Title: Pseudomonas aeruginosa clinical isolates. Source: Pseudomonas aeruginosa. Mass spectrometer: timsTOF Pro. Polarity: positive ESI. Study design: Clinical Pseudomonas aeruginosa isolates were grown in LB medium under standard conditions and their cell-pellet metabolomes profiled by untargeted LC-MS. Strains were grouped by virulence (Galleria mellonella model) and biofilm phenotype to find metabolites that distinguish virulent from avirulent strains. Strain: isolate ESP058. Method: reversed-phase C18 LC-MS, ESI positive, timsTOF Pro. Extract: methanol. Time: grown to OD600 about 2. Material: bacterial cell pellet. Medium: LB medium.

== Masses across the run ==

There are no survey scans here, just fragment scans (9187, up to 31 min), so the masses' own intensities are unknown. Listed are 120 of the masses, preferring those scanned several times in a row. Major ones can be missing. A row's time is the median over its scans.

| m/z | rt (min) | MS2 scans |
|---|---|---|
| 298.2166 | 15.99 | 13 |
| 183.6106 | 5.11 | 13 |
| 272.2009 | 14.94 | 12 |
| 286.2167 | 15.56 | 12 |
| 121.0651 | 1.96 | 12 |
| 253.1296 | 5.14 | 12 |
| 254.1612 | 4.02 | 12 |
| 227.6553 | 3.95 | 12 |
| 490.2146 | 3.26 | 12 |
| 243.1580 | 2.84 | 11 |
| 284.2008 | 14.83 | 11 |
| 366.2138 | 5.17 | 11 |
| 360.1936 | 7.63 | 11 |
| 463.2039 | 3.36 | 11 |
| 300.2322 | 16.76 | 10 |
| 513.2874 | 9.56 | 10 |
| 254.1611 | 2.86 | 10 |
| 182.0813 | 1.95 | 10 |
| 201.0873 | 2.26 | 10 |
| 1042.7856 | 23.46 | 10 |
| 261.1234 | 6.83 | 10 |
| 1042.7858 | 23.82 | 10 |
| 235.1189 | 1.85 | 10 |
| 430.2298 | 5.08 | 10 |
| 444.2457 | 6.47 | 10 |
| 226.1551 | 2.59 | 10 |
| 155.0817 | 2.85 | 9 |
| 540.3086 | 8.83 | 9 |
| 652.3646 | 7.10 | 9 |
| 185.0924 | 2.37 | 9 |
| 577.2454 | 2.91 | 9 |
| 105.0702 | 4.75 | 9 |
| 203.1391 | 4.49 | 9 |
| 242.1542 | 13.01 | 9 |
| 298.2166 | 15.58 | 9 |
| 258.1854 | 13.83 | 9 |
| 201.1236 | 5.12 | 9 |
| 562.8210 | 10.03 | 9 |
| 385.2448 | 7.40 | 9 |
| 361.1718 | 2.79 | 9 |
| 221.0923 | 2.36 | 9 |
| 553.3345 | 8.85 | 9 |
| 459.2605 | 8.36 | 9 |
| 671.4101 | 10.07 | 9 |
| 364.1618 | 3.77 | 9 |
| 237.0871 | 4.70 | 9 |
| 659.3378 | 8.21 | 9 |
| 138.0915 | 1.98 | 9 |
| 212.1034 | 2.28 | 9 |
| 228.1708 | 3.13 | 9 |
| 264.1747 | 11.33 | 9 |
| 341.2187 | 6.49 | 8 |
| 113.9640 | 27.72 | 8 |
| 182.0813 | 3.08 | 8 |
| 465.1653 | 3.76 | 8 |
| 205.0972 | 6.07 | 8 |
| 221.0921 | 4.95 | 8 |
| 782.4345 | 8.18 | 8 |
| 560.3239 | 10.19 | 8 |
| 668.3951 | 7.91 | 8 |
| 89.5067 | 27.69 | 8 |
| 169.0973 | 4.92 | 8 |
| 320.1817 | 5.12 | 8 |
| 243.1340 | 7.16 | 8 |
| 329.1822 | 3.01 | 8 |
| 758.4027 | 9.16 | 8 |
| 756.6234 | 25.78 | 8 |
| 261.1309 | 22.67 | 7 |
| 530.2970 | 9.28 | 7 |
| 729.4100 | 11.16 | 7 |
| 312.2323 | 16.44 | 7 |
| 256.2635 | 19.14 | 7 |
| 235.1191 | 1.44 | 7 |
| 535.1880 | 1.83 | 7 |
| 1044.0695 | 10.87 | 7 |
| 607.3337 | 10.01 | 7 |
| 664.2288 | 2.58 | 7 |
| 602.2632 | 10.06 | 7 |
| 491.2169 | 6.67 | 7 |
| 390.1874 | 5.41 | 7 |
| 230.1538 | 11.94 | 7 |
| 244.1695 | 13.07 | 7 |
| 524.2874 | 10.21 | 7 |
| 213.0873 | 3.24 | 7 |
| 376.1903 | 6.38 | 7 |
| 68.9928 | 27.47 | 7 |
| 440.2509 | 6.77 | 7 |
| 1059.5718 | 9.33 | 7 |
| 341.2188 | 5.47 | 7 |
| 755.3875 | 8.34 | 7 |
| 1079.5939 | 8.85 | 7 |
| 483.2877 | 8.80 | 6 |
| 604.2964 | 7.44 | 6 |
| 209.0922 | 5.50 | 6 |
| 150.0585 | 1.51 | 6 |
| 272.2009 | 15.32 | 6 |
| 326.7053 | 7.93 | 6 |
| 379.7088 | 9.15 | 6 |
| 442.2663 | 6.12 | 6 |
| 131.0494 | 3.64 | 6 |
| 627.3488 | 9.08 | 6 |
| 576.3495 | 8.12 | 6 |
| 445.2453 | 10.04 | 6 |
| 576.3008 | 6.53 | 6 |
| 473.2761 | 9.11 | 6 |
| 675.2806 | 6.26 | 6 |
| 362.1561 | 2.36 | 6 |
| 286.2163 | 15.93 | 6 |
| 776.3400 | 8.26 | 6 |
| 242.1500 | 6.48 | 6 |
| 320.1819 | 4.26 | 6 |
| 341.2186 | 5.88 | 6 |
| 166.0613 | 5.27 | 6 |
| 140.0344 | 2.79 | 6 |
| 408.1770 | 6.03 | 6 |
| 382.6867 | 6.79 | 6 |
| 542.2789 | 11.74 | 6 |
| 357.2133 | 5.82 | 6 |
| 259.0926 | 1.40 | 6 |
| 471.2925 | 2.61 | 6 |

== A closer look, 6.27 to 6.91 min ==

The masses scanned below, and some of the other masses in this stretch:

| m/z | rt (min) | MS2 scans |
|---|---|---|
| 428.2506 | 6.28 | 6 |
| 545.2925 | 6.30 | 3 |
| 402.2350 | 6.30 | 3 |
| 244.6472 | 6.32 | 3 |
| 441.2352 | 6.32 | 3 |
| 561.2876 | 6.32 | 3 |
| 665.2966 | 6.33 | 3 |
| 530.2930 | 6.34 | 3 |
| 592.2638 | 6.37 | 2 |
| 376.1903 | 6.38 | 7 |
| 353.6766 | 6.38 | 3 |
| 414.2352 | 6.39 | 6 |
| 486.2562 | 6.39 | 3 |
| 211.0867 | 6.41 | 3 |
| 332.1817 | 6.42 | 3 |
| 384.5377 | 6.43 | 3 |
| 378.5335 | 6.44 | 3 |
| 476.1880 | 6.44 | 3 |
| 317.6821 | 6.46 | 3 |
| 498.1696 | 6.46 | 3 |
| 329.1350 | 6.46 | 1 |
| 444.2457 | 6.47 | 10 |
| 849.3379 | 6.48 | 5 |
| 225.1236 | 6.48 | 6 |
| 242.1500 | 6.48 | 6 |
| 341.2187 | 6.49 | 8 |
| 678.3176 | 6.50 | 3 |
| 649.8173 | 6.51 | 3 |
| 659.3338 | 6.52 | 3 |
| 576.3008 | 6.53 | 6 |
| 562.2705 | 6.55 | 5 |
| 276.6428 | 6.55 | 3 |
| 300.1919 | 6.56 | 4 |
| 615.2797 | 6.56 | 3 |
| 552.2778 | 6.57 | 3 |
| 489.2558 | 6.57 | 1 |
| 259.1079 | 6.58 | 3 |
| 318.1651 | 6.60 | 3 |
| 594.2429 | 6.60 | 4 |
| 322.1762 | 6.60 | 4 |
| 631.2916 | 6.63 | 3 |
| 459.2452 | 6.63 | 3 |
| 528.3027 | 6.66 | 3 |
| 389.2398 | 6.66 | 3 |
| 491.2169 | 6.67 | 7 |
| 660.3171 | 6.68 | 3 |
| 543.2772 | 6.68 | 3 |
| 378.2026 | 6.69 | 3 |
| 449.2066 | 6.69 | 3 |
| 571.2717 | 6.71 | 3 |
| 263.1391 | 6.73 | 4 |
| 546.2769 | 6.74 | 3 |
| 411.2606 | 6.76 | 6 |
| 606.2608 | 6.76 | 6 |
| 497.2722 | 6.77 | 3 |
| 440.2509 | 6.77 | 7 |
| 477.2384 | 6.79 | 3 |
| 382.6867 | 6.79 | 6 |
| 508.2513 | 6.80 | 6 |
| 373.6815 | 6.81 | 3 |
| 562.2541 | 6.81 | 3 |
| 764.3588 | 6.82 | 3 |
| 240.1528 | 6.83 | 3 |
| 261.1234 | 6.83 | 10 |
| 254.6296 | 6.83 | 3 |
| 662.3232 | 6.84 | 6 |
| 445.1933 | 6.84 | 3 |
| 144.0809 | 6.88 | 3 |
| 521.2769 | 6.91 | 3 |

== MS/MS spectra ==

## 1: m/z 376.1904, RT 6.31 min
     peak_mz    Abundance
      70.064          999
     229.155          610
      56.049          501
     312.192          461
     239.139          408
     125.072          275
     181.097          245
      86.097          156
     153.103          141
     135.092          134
C16H30N3O5S+; most likely C16H29N3O5S as [M+H]+. No structure assigned.
Peaks: 56.049: C3H6N+; 70.064: C4H8N+; 86.097: C5H12N+; 125.072: C6H9N2O+; 135.092: C8H11N2+; 153.103: C8H13N2O+; 181.097: C9H13N2O2+; 229.155: C11H21N2O3+; 239.139: C12H19N2O3+; 312.192: C15H26N3O4+
Possible structures for C16H29N3O5S [M+H]+ (probability): 0.12 CCC(C)C(NC(=O)C1CCCN1C(=O)C(N)CCS(C)=O)C(=O)O (in silico); 0.06 CC(C)CC(NC(=O)C1CCCN1C(=O)C(N)CCS(C)=O)C(=O)O (in silico); 0.82 something else

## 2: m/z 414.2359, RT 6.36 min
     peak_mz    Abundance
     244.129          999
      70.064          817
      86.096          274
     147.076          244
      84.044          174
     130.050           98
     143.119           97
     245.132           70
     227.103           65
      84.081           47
C18H32N5O6+; most likely C18H31N5O6 as [M+H]+. No structure assigned. Likely class: Polypeptides.
Peaks: 70.064: C4H8N+; 84.044: C4H6NO+; 84.081: C5H10N+; 86.096: C5H12N+; 130.050: C5H8NO3+; 147.076: C5H11N2O3+; 227.103: C10H15N2O4+; 244.129: C10H18N3O4+
Possible structures for C18H31N5O6 [M+H]+ (probability): 0.06 CC(C)CC(NC(=O)CN)C(=O)N1CCCC1C(=O)NC(CCC(N)=O)C(=O)O (in silico); 0.05 CCC(C)C(NC(=O)CN)C(=O)N1CCCC1C(=O)NC(CCC(N)=O)C(=O)O (in silico); 0.89 something else

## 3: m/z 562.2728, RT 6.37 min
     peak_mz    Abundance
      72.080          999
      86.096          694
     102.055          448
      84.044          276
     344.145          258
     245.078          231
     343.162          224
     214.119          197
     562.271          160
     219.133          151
C23H40N5O11+; most likely C23H39N5O11 as [M+H]+. No structure assigned.
Peaks: 72.080: C4H10N+; 84.044: C4H6NO+; 86.096: C5H12N+; 102.055: C4H8NO2+; 214.119: C9H16N3O3+; 344.145: C14H22N3O7+; 562.271: C23H40N5O11+ (precursor)
Possible structures for C23H39N5O11 [M+H]+ (probability): 0.08 CC(C)CC(NC(=O)C(CCC(=O)O)NC(=O)C(CC(=O)O)NC(=O)C(N)C(C)C)C(=O)NC(CO)C(=O)O (in silico); 0.04 CCC(C)C(NC(=O)C(CCC(=O)O)NC(=O)C(CC(=O)O)NC(=O)C(N)C(C)C)C(=O)NC(CO)C(=O)O (in silico); 0.88 something else

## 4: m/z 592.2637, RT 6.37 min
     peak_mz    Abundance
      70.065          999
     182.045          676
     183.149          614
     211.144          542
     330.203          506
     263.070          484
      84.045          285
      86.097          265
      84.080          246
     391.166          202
Fragments with one fitting formula: 86.097 C5H12N+, 84.080 C5H10N+, 84.045 C4H6NO+, 70.065 C4H8N+.

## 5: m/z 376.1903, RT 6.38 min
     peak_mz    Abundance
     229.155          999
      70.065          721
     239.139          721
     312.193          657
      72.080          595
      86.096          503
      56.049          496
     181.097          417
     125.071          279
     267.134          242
C16H30N3O5S+; most likely C16H29N3O5S as [M+H]+. No structure assigned.
Peaks: 56.049: C3H6N+; 70.065: C4H8N+; 72.080: C4H10N+; 86.096: C5H12N+; 125.071: C6H9N2O+; 181.097: C9H13N2O2+; 229.155: C11H21N2O3+; 239.139: C12H19N2O3+; 267.134: C13H19N2O4+; 312.193: C15H26N3O4+
Possible structures for C16H29N3O5S [M+H]+ (probability): 0.12 CCC(C)C(NC(=O)C1CCCN1C(=O)C(N)CCS(C)=O)C(=O)O (in silico); 0.06 CC(C)CC(NC(=O)C1CCCN1C(=O)C(N)CCS(C)=O)C(=O)O (in silico); 0.82 something else

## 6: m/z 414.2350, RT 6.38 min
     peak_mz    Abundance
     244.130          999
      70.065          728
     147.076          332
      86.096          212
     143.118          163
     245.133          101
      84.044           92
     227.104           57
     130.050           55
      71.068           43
C18H32N5O6+; most likely C18H31N5O6 as [M+H]+. No structure assigned. Likely class: Polypeptides.
Peaks: 70.065: C4H8N+; 84.044: C4H6NO+; 86.096: C5H12N+; 130.050: C5H8NO3+; 143.118: C7H15N2O+; 147.076: C5H11N2O3+; 227.104: C10H15N2O4+; 244.130: C10H18N3O4+
Possible structures for C18H31N5O6 [M+H]+ (probability): 0.06 CC(C)CC(NC(=O)CN)C(=O)N1CCCC1C(=O)NC(CCC(N)=O)C(=O)O (in silico); 0.05 CCC(C)C(NC(=O)CN)C(=O)N1CCCC1C(=O)NC(CCC(N)=O)C(=O)O (in silico); 0.89 something else

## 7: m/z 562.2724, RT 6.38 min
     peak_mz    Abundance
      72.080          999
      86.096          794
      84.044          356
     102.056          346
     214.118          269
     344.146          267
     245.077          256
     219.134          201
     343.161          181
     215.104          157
C23H40N5O11+; most likely C23H39N5O11 as [M+H]+. No structure assigned.
Peaks: 72.080: C4H10N+; 84.044: C4H6NO+; 86.096: C5H12N+; 102.056: C4H8NO2+; 215.104: C9H15N2O4+; 219.134: C9H19N2O4+; 245.077: C9H13N2O6+; 344.146: C14H22N3O7+
Possible structures for C23H39N5O11 [M+H]+ (probability): 0.08 CC(C)CC(NC(=O)C(CCC(=O)O)NC(=O)C(CC(=O)O)NC(=O)C(N)C(C)C)C(=O)NC(CO)C(=O)O (in silico); 0.04 CCC(C)C(NC(=O)C(CCC(=O)O)NC(=O)C(CC(=O)O)NC(=O)C(N)C(C)C)C(=O)NC(CO)C(=O)O (in silico); 0.88 something else

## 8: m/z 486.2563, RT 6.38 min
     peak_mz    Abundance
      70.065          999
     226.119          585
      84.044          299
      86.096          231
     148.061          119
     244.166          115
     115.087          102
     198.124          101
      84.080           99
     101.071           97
C21H36N5O8+; most likely C21H35N5O8 as [M+H]+. No structure assigned.
Peaks: 70.065: C4H8N+; 84.044: C4H6NO+; 84.080: C5H10N+; 86.096: C5H12N+; 101.071: C4H9N2O+; 115.087: C5H11N2O+; 148.061: C5H10NO4+; 198.124: C9H16N3O2+; 226.119: C10H16N3O3+; 244.166: C11H22N3O3+
Possible structures for C21H35N5O8 [M+H]+ (probability): 0.08 CC(C)CC(NC(=O)C(CCC(N)=O)NC(=O)C1CCCN1)C(=O)NC(CCC(=O)O)C(=O)O (in silico); 0.06 CCC(C)C(NC(=O)C(CCC(N)=O)NC(=O)C1CCCN1)C(=O)NC(CCC(=O)O)C(=O)O (in silico); 0.86 something else

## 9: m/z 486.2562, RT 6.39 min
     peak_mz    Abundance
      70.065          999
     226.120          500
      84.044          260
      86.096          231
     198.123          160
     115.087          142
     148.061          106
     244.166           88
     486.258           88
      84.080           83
C21H36N5O8+; most likely C21H35N5O8 as [M+H]+. No structure assigned.
Peaks: 70.065: C4H8N+; 84.044: C4H6NO+; 84.080: C5H10N+; 86.096: C5H12N+; 115.087: C5H11N2O+; 148.061: C5H10NO4+; 198.123: C9H16N3O2+; 226.120: C10H16N3O3+; 244.166: C11H22N3O3+; 486.258: C21H36N5O8+ (precursor)
Possible structures for C21H35N5O8 [M+H]+ (probability): 0.08 CC(C)CC(NC(=O)C(CCC(N)=O)NC(=O)C1CCCN1)C(=O)NC(CCC(=O)O)C(=O)O (in silico); 0.06 CCC(C)C(NC(=O)C(CCC(N)=O)NC(=O)C1CCCN1)C(=O)NC(CCC(=O)O)C(=O)O (in silico); 0.86 something else

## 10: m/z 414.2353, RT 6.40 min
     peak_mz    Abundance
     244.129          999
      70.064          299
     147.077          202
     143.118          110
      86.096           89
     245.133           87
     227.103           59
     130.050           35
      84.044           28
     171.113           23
C18H32N5O6+; most likely C18H31N5O6 as [M+H]+. No structure assigned.
Peaks: 70.064: C4H8N+; 86.096: C5H12N+; 143.118: C7H15N2O+; 147.077: C5H11N2O3+; 227.103: C10H15N2O4+; 244.129: C10H18N3O4+
Possible structures for C18H31N5O6 [M+H]+ (probability): 0.06 CC(C)CC(NC(=O)CN)C(=O)N1CCCC1C(=O)NC(CCC(N)=O)C(=O)O (in silico); 0.05 CCC(C)C(NC(=O)CN)C(=O)N1CCCC1C(=O)NC(CCC(N)=O)C(=O)O (in silico); 0.89 something else

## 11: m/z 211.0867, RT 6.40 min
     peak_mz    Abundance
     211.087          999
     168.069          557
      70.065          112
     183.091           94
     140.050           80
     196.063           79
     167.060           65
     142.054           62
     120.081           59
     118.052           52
Composition C13H11N2O+; not identified further. Likely class: Diazanaphthalenes. Possibly formed in the source.
Peaks: 140.050: C10H6N+; 142.054: C9H6N2+•; 167.060: C11H7N2+; 168.069: C11H8N2+•; 183.091: C12H11N2+; 196.063: C12H8N2O+•; 211.087: C13H11N2O+ (precursor)

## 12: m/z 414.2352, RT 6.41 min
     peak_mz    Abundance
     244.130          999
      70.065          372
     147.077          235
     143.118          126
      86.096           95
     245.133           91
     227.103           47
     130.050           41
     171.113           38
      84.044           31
C18H32N5O6+; most likely C18H31N5O6 as [M+H]+. No structure assigned. Likely class: Polypeptides.
Peaks: 70.065: C4H8N+; 86.096: C5H12N+; 130.050: C5H8NO3+; 143.118: C7H15N2O+; 147.077: C5H11N2O3+; 227.103: C10H15N2O4+; 244.130: C10H18N3O4+
Possible structures for C18H31N5O6 [M+H]+ (probability): 0.06 CC(C)CC(NC(=O)CN)C(=O)N1CCCC1C(=O)NC(CCC(N)=O)C(=O)O (in silico); 0.05 CCC(C)C(NC(=O)CN)C(=O)N1CCCC1C(=O)NC(CCC(N)=O)C(=O)O (in silico); 0.89 something else

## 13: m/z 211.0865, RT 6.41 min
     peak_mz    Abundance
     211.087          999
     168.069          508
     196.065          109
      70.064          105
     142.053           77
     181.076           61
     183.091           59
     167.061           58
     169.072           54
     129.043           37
C13H11N2O+; most likely C13H10N2O as [M+H]+. No structure assigned.
Peaks: 142.053: C9H6N2+•; 167.061: C11H7N2+; 168.069: C11H8N2+•; 181.076: C12H9N2+; 183.091: C12H11N2+; 211.087: C13H11N2O+ (precursor)
Possible structures (probability): 0.05 1-Methoxyphenazine, COc1cccc2nc3ccccc3nc12 as [M+H]+; 0.05 2-Methoxyphenazine, COc1ccc2nc3ccccc3nc2c1 as [M+H]+; 0.03 C[n+]1c2ccccc2nc2cc(O)ccc21 as [M]+; 0.87 something else

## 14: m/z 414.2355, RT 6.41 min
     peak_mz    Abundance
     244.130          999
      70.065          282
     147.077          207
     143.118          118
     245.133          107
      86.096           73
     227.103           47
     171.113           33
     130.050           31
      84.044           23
C18H32N5O6+; most likely C18H31N5O6 as [M+H]+. No structure assigned.
Peaks: 70.065: C4H8N+; 86.096: C5H12N+; 143.118: C7H15N2O+; 147.077: C5H11N2O3+; 227.103: C10H15N2O4+; 244.130: C10H18N3O4+
Possible structures for C18H31N5O6 [M+H]+ (probability): 0.06 CC(C)CC(NC(=O)CN)C(=O)N1CCCC1C(=O)NC(CCC(N)=O)C(=O)O (in silico); 0.05 CCC(C)C(NC(=O)CN)C(=O)N1CCCC1C(=O)NC(CCC(N)=O)C(=O)O (in silico); 0.89 something else

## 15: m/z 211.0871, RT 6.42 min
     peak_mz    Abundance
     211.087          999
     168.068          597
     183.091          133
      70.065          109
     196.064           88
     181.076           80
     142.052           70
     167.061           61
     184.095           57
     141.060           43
Tentative: Pyocyanin (C13H10N2O, [M+H]+), Cn1c2cccc(=O)c-2nc2ccccc21, or a close isomer. Alternative with the same formula: 2-Methoxyphenazine (COc1ccc2nc3ccccc3nc2c1).
Peaks: 167.061: C11H7N2+; 168.068: C11H8N2+•; 181.076: C12H9N2+; 183.091: C12H11N2+; 196.064: C12H8N2O+•; 211.087: C13H11N2O+ (precursor)

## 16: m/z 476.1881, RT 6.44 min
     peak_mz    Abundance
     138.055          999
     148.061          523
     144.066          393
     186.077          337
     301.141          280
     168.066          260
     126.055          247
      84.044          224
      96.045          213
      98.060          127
C19H29N3O11, [M+H]+: (anNAM)-Ae or an isomer (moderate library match). CC(=O)NC1C2OCC(O2)C(O)C1OC(C)C(=O)NC(C)C(=O)NC(CCC(=O)O)C(=O)O.
Peaks: 98.060: C5H8NO+; 126.055: C6H8NO2+; 138.055: C7H8NO2+; 144.066: C6H10NO3+; 148.061: C5H10NO4+; 168.066: C8H10NO3+; 186.077: C8H12NO4+; 301.141: C13H21N2O6+

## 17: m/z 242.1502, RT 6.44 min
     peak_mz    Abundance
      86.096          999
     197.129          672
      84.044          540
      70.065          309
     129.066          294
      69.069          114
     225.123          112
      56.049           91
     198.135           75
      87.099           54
Composition C11H20N3O3+; not identified further.
Peaks: 56.049: C3H6N+; 69.069: C5H9+; 70.065: C4H8N+; 84.044: C4H6NO+; 86.096: C5H12N+; 129.066: C5H9N2O2+; 197.129: C10H17N2O2+; 225.123: C11H17N2O3+

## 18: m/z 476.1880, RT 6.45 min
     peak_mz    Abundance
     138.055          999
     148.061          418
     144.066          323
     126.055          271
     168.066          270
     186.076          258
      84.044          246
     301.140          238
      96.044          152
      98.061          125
C19H29N3O11, [M+H]+: (anNAM)-Ae or an isomer (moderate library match). CC(=O)NC1C2OCC(O2)C(O)C1OC(C)C(=O)NC(C)C(=O)NC(CCC(=O)O)C(=O)O.
Peaks: 98.061: C5H8NO+; 126.055: C6H8NO2+; 138.055: C7H8NO2+; 144.066: C6H10NO3+; 148.061: C5H10NO4+; 168.066: C8H10NO3+; 186.076: C8H12NO4+; 301.140: C13H21N2O6+

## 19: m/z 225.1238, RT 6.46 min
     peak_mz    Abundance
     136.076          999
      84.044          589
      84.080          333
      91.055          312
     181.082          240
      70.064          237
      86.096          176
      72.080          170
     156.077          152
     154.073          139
Composition C11H17N2O3+; not identified further.
Peaks: 70.064: C4H8N+; 72.080: C4H10N+; 84.044: C4H6NO+; 84.080: C5H10N+; 86.096: C5H12N+; 91.055: C7H7+; 136.076: C8H10NO+; 154.073: C7H10N2O2+•

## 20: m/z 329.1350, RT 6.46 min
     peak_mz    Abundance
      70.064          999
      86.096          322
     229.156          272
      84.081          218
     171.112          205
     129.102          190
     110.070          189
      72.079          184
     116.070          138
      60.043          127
Fragments with one fitting formula: 86.096 C5H12N+, 84.081 C5H10N+.

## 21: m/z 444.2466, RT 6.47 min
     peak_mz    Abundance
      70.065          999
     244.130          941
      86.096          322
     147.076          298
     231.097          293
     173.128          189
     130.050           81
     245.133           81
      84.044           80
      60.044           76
C19H34N5O7+; most likely C19H33N5O7 as [M+H]+. No structure assigned.
Peaks: 60.044: C2H6NO+; 70.065: C4H8N+; 84.044: C4H6NO+; 86.096: C5H12N+; 130.050: C5H8NO3+; 147.076: C5H11N2O3+; 173.128: C8H17N2O2+; 231.097: C9H15N2O5+; 244.130: C10H18N3O4+

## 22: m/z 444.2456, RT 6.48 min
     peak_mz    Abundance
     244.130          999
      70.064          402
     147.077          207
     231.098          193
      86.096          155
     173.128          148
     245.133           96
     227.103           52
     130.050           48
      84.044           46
C19H34N5O7+; most likely C19H33N5O7 as [M+H]+. No structure assigned.
Peaks: 70.064: C4H8N+; 84.044: C4H6NO+; 86.096: C5H12N+; 130.050: C5H8NO3+; 147.077: C5H11N2O3+; 173.128: C8H17N2O2+; 227.103: C10H15N2O4+; 231.098: C9H15N2O5+; 244.130: C10H18N3O4+

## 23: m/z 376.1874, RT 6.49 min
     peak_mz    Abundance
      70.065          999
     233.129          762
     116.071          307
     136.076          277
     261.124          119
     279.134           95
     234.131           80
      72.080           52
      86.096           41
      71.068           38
C19H26N3O5+; most likely C19H25N3O5 as [M+H]+. No structure assigned.
Peaks: 70.065: C4H8N+; 72.080: C4H10N+; 86.096: C5H12N+; 116.071: C5H10NO2+; 136.076: C8H10NO+; 233.129: C13H17N2O2+; 261.124: C14H17N2O3+; 279.134: C14H19N2O4+
Possible structures for C19H25N3O5 [M+H]+ (probability): 0.46 Pro-Tyr-Pro, O=C(NC(Cc1ccc(O)cc1)C(=O)N1CCCC1C(=O)O)C1CCCN1; 0.06 Tyr-Pro-Pro, NC(Cc1ccc(O)cc1)C(=O)N1CCCC1C(=O)N1CCCC1C(=O)O; 0.48 something else

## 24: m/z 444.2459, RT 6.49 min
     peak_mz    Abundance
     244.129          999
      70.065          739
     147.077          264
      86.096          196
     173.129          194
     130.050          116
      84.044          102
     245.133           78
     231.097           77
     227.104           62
C19H34N5O7+; most likely C19H33N5O7 as [M+H]+. No structure assigned.
Peaks: 70.065: C4H8N+; 84.044: C4H6NO+; 86.096: C5H12N+; 130.050: C5H8NO3+; 147.077: C5H11N2O3+; 173.129: C8H17N2O2+; 227.104: C10H15N2O4+; 231.097: C9H15N2O5+; 244.129: C10H18N3O4+

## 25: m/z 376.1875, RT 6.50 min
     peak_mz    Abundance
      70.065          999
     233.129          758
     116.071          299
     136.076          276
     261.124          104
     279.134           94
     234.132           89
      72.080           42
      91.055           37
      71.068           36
C19H26N3O5+; most likely C19H25N3O5 as [M+H]+. No structure assigned.
Peaks: 70.065: C4H8N+; 72.080: C4H10N+; 116.071: C5H10NO2+; 136.076: C8H10NO+; 233.129: C13H17N2O2+; 261.124: C14H17N2O3+; 279.134: C14H19N2O4+
Possible structures for C19H25N3O5 [M+H]+ (probability): 0.46 Pro-Tyr-Pro, O=C(NC(Cc1ccc(O)cc1)C(=O)N1CCCC1C(=O)O)C1CCCN1; 0.06 Tyr-Pro-Pro, NC(Cc1ccc(O)cc1)C(=O)N1CCCC1C(=O)N1CCCC1C(=O)O; 0.48 something else

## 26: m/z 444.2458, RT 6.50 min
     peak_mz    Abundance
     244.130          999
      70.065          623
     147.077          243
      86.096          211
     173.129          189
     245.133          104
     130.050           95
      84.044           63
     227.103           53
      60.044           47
C19H34N5O7+; most likely C19H33N5O7 as [M+H]+. No structure assigned.
Peaks: 60.044: C2H6NO+; 70.065: C4H8N+; 84.044: C4H6NO+; 86.096: C5H12N+; 130.050: C5H8NO3+; 147.077: C5H11N2O3+; 173.129: C8H17N2O2+; 227.103: C10H15N2O4+; 244.130: C10H18N3O4+

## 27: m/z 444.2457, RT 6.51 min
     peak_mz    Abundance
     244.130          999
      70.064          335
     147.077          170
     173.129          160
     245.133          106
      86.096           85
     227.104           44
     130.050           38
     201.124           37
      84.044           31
C19H34N5O7+; most likely C19H33N5O7 as [M+H]+. No structure assigned.
Peaks: 70.064: C4H8N+; 86.096: C5H12N+; 147.077: C5H11N2O3+; 173.129: C8H17N2O2+; 227.104: C10H15N2O4+; 244.130: C10H18N3O4+
Possible structures for C19H33N5O7 [M+H]+ (probability): 0.07 CCC(C)C(NC(=O)C(N)CO)C(=O)N1CCCC1C(=O)NC(CCC(N)=O)C(=O)O (in silico); 0.06 CC(C)CC(NC(=O)C(N)CO)C(=O)N1CCCC1C(=O)NC(CCC(N)=O)C(=O)O (in silico); 0.87 something else

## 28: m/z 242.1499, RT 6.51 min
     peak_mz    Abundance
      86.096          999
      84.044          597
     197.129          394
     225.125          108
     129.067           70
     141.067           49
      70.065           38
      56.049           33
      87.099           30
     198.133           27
Composition C11H20N3O3+; not identified further.
Peaks: 84.044: C4H6NO+; 86.096: C5H12N+; 129.067: C5H9N2O2+; 197.129: C10H17N2O2+; 225.125: C11H17N2O3+

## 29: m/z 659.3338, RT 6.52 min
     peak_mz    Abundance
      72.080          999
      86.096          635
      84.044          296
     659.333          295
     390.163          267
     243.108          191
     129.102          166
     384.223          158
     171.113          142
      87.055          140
C27H47N8O11+; most likely C27H46N8O11 as [M+H]+. No structure assigned.
Peaks: 72.080: C4H10N+; 84.044: C4H6NO+; 86.096: C5H12N+; 87.055: C3H7N2O+; 129.102: C6H13N2O+; 171.113: C8H15N2O2+; 390.163: C14H24N5O8+; 659.333: C27H47N8O11+ (precursor)

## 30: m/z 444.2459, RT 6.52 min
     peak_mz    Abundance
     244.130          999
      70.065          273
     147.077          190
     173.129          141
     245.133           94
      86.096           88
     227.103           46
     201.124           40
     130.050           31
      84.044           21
C19H34N5O7+; most likely C19H33N5O7 as [M+H]+. No structure assigned.
Peaks: 70.065: C4H8N+; 86.096: C5H12N+; 147.077: C5H11N2O3+; 173.129: C8H17N2O2+; 227.103: C10H15N2O4+; 244.130: C10H18N3O4+
Possible structures for C19H33N5O7 [M+H]+ (probability): 0.13 CCC(C)C(NC(=O)C(N)CO)C(=O)N1CCCC1C(=O)NC(CCC(N)=O)C(=O)O (in silico); 0.06 CC(C)CC(NC(=O)C(N)CO)C(=O)N1CCCC1C(=O)NC(CCC(N)=O)C(=O)O (in silico); 0.81 something else

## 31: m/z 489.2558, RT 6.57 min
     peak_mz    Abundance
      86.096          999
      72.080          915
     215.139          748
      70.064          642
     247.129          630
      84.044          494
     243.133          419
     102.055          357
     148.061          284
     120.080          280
C21H37N4O9+; most likely C21H36N4O9 as [M+H]+. No structure assigned.
Peaks: 70.064: C4H8N+; 72.080: C4H10N+; 84.044: C4H6NO+; 86.096: C5H12N+; 102.055: C4H8NO2+; 120.080: C8H10N+; 148.061: C5H10NO4+; 215.139: C10H19N2O3+; 243.133: C11H19N2O4+; 247.129: C10H19N2O5+

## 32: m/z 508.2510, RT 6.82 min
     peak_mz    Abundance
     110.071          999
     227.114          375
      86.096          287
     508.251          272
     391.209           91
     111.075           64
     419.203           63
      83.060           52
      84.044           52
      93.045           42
C22H34N7O7+; most likely C22H33N7O7 as [M+H]+. No structure assigned.
Peaks: 83.060: C4H7N2+; 84.044: C4H6NO+; 86.096: C5H12N+; 93.045: C5H5N2+; 110.071: C5H8N3+; 227.114: C9H15N4O3+; 391.209: C18H27N6O4+; 419.203: C19H27N6O5+; 508.251: C22H34N7O7+ (precursor)
Possible structures for C22H33N7O7 [M+H]+ (probability): 0.18 CCC(C)C(NC(=O)CNC(=O)C1CCC(=O)N1)C(=O)NC(Cc1cnc[nH]1)C(=O)NC(C)C(=O)O (in silico); 0.82 something else

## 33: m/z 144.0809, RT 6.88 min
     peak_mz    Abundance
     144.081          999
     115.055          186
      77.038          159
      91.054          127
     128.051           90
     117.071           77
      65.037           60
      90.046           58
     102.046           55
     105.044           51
Composition C10H10N+; not identified further.
Peaks: 77.038: C6H5+; 90.046: C7H6+•; 91.054: C7H7+; 102.046: C8H6+•; 115.055: C9H7+; 117.071: C9H9+; 144.081: C10H10N+ (precursor)

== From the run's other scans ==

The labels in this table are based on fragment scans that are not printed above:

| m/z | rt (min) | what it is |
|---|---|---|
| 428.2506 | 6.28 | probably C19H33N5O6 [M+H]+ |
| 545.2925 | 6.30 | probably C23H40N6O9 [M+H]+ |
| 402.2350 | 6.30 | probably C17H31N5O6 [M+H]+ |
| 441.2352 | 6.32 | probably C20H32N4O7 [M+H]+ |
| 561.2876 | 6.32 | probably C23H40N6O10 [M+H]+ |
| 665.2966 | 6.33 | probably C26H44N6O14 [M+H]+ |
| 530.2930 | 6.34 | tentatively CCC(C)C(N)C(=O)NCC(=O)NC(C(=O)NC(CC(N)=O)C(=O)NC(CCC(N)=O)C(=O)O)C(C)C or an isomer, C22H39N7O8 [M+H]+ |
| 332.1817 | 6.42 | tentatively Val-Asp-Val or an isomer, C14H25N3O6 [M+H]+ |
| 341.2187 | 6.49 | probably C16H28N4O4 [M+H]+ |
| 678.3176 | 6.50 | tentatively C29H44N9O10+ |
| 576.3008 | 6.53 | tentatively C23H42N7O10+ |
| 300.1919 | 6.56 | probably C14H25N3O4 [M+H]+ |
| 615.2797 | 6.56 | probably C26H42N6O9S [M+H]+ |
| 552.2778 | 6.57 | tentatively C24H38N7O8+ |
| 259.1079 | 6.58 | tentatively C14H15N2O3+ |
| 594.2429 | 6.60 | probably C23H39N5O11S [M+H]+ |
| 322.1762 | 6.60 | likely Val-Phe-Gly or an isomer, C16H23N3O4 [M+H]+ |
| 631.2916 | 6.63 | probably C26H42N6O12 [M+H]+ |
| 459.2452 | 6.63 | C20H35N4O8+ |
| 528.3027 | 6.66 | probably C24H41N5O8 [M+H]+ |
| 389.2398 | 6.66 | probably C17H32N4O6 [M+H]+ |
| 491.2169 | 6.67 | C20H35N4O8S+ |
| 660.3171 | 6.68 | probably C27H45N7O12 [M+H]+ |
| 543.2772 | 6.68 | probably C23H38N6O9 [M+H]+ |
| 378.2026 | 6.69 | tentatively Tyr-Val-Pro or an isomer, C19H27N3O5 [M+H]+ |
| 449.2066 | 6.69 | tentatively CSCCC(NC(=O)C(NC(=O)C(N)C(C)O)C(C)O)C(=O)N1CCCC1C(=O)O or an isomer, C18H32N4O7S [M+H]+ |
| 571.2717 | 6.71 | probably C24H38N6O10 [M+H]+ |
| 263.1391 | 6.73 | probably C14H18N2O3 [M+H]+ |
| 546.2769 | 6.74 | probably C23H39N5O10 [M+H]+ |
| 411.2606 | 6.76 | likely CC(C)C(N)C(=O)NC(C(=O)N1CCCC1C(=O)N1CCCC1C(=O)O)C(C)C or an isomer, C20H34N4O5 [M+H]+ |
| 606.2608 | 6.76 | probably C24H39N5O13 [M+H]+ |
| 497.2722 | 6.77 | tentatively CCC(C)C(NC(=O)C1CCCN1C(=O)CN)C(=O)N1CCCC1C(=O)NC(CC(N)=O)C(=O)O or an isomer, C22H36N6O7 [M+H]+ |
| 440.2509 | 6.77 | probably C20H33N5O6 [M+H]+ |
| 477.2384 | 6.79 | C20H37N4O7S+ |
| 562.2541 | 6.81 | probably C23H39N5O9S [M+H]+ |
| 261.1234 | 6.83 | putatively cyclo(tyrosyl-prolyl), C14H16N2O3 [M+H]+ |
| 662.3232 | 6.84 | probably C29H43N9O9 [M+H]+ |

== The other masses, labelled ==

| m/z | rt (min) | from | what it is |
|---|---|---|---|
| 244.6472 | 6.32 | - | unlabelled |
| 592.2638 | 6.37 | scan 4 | unlabelled |
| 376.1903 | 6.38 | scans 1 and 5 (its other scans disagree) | probably C16H29N3O5S [M+H]+ |
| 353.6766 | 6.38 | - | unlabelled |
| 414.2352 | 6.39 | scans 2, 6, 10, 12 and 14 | probably C18H31N5O6 [M+H]+ |
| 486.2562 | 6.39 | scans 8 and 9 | probably C21H35N5O8 [M+H]+ |
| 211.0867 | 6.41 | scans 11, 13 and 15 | tentatively Pyocyanin or an isomer, C13H10N2O [M+H]+ |
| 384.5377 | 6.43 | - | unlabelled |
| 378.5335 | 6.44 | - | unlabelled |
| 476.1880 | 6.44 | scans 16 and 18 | tentatively (anNAM)-Ae or an isomer, C19H29N3O11 [M+H]+ |
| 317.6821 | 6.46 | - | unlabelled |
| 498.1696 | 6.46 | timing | probably [M+Na]+ of the molecule that gives 476.1880 (tentatively (anNAM)-Ae or an isomer) |
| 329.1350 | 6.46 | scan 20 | unlabelled |
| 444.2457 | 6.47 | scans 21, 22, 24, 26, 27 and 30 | probably C19H33N5O7 [M+H]+ |
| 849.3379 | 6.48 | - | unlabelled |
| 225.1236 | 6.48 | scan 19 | C11H17N2O3+ |
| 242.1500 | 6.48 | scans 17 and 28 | C11H20N3O3+ |
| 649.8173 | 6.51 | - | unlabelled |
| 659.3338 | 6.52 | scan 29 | probably C27H46N8O11 [M+H]+ |
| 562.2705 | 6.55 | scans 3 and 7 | probably C23H39N5O11 [M+H]+ |
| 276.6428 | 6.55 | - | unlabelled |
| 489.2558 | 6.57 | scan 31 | probably C21H36N4O9 [M+H]+ |
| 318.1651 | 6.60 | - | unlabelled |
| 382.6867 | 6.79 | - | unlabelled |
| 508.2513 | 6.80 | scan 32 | probably C22H33N7O7 [M+H]+ |
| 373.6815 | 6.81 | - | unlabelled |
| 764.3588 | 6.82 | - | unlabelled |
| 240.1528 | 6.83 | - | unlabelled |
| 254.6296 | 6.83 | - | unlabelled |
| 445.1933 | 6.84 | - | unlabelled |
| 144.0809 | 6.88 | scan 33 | C10H10N+ |
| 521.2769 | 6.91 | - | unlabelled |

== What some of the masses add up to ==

- At 6.44 min, 2 masses probably come from one molecule, tentatively (anNAM)-Ae or an isomer (C19H29N3O11): 476.1880 [M+H]+ and 498.1696 [M+Na]+.